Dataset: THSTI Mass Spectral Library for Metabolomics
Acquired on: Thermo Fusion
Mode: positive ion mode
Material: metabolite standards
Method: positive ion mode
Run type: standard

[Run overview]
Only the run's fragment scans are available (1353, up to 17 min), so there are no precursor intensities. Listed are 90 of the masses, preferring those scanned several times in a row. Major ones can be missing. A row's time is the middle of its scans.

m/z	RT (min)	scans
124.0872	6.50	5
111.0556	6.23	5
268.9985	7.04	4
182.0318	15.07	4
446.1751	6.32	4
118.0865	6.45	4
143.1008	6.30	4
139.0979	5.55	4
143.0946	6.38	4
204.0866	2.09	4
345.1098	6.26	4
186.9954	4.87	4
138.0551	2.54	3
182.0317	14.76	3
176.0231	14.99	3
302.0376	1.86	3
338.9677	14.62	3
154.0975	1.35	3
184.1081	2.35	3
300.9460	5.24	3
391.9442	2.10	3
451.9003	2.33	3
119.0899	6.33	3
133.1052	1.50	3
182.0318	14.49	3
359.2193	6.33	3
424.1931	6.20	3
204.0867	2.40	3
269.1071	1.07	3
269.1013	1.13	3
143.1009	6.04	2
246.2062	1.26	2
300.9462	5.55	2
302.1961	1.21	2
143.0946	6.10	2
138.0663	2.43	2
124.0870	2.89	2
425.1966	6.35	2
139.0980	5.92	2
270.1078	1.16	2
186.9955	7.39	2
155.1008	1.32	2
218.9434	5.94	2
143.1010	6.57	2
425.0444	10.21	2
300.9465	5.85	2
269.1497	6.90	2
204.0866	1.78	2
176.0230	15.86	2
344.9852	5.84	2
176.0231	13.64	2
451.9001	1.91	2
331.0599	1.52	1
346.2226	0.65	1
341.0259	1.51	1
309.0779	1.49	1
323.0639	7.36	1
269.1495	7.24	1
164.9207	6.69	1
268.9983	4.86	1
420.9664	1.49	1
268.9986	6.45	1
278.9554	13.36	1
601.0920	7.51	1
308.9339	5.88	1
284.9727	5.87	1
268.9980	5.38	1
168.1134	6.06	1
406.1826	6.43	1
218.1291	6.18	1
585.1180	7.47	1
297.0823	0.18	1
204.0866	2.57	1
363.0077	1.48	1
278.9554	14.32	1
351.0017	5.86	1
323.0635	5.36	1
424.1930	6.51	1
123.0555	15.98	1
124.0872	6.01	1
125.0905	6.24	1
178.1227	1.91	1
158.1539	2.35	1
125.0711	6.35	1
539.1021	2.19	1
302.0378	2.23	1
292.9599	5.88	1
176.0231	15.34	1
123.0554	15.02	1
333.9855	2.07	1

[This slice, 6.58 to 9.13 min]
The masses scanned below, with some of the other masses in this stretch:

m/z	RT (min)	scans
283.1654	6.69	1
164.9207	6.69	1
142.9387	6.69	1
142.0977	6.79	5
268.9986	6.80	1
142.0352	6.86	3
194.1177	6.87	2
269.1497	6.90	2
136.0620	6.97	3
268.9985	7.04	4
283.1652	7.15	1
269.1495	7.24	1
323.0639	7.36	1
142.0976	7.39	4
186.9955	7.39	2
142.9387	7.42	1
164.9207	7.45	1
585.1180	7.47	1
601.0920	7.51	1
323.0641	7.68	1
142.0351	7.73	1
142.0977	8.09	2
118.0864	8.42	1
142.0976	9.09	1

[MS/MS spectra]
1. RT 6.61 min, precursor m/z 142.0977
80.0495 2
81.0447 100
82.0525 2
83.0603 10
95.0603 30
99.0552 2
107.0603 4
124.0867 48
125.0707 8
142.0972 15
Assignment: [M+H]+ of Histidinol (C6H11N3O); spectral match. NC(CO)Cc1cnc[nH]1.
Fragment ions:
80.0495 = C5H6N+ (loss of CH6N2O)
81.0447 = C4H5N2+ from *Cc1cnc[nH]1
83.0603 = C4H7N2+ from *Cc1cnc[nH]1
95.0603 = C5H7N2+ (loss of CH5NO)
99.0552 = C4H7N2O+ (loss of C2H5N)
107.0603 = C6H7N2+ (loss of H2O + NH3)
124.0867 = C6H10N3+ (loss of H2O)
125.0707 = C6H9N2O+ (loss of NH3)
142.0972 = C6H12N3O+ precursor

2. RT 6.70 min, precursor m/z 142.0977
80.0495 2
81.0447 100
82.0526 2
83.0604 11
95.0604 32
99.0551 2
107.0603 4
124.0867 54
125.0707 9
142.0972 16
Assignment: Histidinol, C6H11N3O, [M+H]+, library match (level 2). SMILES c1(CC(N)CO)cnc[nH]1.
Fragment ions:
80.0495 = C5H6N+ (loss of CH6N2O)
81.0447 = C4H5N2+ from *Cc1cnc[nH]1
83.0604 = C4H7N2+ from *Cc1cnc[nH]1
95.0604 = C5H7N2+ (loss of CH5NO)
99.0551 = C4H7N2O+ (loss of C2H5N)
107.0603 = C6H7N2+ (loss of H2O + NH3)
124.0867 = C6H10N3+ (loss of H2O)
125.0707 = C6H9N2O+ (loss of NH3)
142.0972 = C6H12N3O+ precursor

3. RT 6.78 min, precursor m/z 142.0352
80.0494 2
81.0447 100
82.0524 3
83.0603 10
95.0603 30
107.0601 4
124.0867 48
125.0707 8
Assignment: No confident match or formula.

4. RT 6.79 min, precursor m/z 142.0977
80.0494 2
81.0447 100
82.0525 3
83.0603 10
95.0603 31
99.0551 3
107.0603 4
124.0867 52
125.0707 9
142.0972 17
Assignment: [M+H]+ of Histidinol (C6H11N3O); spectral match. NC(CO)Cc1cnc[nH]1.
Fragment ions:
80.0494 = C5H6N+ (loss of CH6N2O)
81.0447 = C4H5N2+ from *Cc1cnc[nH]1
83.0603 = C4H7N2+ from *Cc1cnc[nH]1
95.0603 = C5H7N2+ (loss of CH5NO)
99.0551 = C4H7N2O+ (loss of C2H5N)
107.0603 = C6H7N2+ (loss of H2O + NH3)
124.0867 = C6H10N3+ (loss of H2O)
125.0707 = C6H9N2O+ (loss of NH3)
142.0972 = C6H12N3O+ precursor

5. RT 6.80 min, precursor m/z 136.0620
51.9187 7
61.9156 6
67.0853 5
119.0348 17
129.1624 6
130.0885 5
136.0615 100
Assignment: The ion is C5H6N5+.

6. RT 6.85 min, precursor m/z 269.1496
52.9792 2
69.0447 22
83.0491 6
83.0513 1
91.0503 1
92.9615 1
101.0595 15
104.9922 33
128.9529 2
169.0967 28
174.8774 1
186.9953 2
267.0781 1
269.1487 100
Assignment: Ion formula probably C13H21N2O4+. The call may need more than this one scan.
Fragment ions:
69.0447 = C3H5N2+
83.0491 = C5H7O+
101.0595 = C5H9O2+
169.0967 = C8H13N2O2+
269.1487 = C13H21N2O4+ precursor

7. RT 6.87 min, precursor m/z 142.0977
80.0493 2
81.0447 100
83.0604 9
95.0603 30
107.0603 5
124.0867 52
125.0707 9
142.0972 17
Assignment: [M+H]+, C6H11N3O, C(c1cnc[nH]1)C(N)CO, Histidinol [level 2].
Fragment ions:
80.0493 = C5H6N+ (loss of CH6N2O)
81.0447 = C4H5N2+ from *Cc1cnc[nH]1
83.0604 = C4H7N2+ from *Cc1cnc[nH]1
95.0603 = C5H7N2+ (loss of CH5NO)
107.0603 = C6H7N2+ (loss of H2O + NH3)
124.0867 = C6H10N3+ (loss of H2O)
125.0707 = C6H9N2O+ (loss of NH3)
142.0972 = C6H12N3O+ precursor

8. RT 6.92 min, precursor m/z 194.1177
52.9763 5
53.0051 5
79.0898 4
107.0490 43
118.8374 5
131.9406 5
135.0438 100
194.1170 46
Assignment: The ion is C11H16NO2+.
Fragment ions:
107.0490 = C7H7O+ (loss of C4H9NO)
135.0438 = C8H7O2+ (loss of C3H9N)
194.1170 = C11H16NO2+ precursor

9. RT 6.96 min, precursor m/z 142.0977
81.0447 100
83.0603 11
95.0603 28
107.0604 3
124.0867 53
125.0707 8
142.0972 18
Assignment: [M+H]+ of Histidinol (C6H11N3O); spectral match. NC(CO)Cc1cnc[nH]1.
Fragment ions:
81.0447 = C4H5N2+ from *Cc1cnc[nH]1
83.0603 = C4H7N2+ from *Cc1cnc[nH]1
95.0603 = C5H7N2+ (loss of CH5NO)
107.0604 = C6H7N2+ (loss of H2O + NH3)
124.0867 = C6H10N3+ (loss of H2O)
125.0707 = C6H9N2O+ (loss of NH3)
142.0972 = C6H12N3O+ precursor

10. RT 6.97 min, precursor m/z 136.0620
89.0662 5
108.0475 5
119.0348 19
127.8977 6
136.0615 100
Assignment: The ion is C5H6N5+.
Fragment ions:
119.0348 = C5H3N4+ (loss of NH3)
136.0615 = C5H6N5+ precursor

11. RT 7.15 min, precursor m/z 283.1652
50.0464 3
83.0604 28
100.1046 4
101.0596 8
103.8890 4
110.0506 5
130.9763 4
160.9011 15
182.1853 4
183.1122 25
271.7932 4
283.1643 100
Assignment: Fragments with one fitting formula: 101.0596 C5H9O2+, 83.0604 C4H7N2+.

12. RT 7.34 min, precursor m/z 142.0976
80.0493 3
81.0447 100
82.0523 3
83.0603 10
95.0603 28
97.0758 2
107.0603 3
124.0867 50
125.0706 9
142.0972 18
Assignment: [M+H]+ of Histidinol (C6H11N3O); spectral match. NC(CO)Cc1cnc[nH]1.
Fragment ions:
80.0493 = C5H6N+ (loss of CH6N2O)
81.0447 = C4H5N2+ from *Cc1cnc[nH]1
83.0603 = C4H7N2+ from *Cc1cnc[nH]1
95.0603 = C5H7N2+ (loss of CH5NO)
97.0758 = C5H9N2+ (loss of CH3NO)
107.0603 = C6H7N2+ (loss of H2O + NH3)
124.0867 = C6H10N3+ (loss of H2O)
125.0706 = C6H9N2O+ (loss of NH3)
142.0972 = C6H12N3O+ precursor

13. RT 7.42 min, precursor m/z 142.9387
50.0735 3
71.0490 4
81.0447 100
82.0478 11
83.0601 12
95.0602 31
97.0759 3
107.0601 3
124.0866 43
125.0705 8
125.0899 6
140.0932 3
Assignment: No annotation.

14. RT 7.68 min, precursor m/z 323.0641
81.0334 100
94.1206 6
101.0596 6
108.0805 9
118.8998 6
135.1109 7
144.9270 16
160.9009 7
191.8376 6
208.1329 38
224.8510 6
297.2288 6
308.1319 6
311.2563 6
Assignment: Ion formula probably C10H16N2O8P+.
Fragment ions:
81.0334 = C5H5O+
101.0596 = C5H9O2+
108.0805 = C7H10N+
Structure candidates for C10H15N2O8P [M+H]+, most likely first:
Thymidine 5'-monophosphate, Cc1cn(C2CC(O)C(COP(=O)(O)O)O2)c(=O)nc1O: 0.24
Cc1cn(C2CC(OP(=O)(O)O)C(CO)O2)c(=O)[nH]c1=O: 0.05
something else: 0.71

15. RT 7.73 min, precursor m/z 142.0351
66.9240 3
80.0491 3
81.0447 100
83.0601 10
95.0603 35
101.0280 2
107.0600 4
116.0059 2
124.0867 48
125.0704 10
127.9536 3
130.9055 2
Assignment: Not annotated.

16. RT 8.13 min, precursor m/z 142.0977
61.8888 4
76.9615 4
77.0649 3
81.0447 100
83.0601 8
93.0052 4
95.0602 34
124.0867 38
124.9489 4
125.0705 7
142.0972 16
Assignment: The ion is C6H12N3O+.
Fragment ions:
81.0447 = C4H5N2+ (loss of C2H7NO)
83.0601 = C4H7N2+ (loss of C2H5NO)
95.0602 = C5H7N2+ (loss of CH5NO)
124.0867 = C6H10N3+ (loss of H2O)
125.0705 = C6H9N2O+ (loss of NH3)
142.0972 = C6H12N3O+ precursor

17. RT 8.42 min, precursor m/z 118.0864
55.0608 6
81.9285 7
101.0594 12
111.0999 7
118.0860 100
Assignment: The ion is C5H12NO2+.

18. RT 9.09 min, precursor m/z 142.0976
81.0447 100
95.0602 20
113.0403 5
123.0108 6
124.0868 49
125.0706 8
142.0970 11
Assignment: The ion is C6H12N3O+.
Fragment ions:
81.0447 = C4H5N2+ (loss of C2H7NO)
95.0602 = C5H7N2+ (loss of CH5NO)
124.0868 = C6H10N3+ (loss of H2O)
125.0706 = C6H9N2O+ (loss of NH3)
142.0970 = C6H12N3O+ precursor

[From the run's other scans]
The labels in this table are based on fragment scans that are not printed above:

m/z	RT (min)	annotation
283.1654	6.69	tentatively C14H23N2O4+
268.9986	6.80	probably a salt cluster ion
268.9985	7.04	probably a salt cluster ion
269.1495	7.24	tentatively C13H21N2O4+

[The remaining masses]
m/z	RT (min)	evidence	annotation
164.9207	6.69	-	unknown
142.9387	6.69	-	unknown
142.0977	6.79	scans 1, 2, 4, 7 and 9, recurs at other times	putatively Histidinol, C6H11N3O [M+H]+ (perhaps background, or a peak's tail)
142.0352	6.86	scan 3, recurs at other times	unknown (perhaps background, or a peak's tail)
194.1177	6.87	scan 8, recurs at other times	C11H16NO2+ (perhaps background, or a peak's tail)
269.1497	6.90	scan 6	tentatively C13H21N2O4+
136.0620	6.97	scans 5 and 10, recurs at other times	probably C5H6N5+ (perhaps background, or a peak's tail)
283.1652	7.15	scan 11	unknown
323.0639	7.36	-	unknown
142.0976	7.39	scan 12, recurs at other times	putatively Histidinol, C6H11N3O [M+H]+ (perhaps background, or a peak's tail)
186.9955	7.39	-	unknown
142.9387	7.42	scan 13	unknown
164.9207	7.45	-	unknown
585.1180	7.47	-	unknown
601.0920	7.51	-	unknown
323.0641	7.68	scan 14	tentatively C10H16N2O8P+
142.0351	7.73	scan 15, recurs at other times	unknown (perhaps background, or a peak's tail)
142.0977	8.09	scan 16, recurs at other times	C6H12N3O+ (perhaps background, or a peak's tail)
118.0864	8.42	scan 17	probably C5H12NO2+
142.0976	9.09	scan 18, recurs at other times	C6H12N3O+ (perhaps background, or a peak's tail)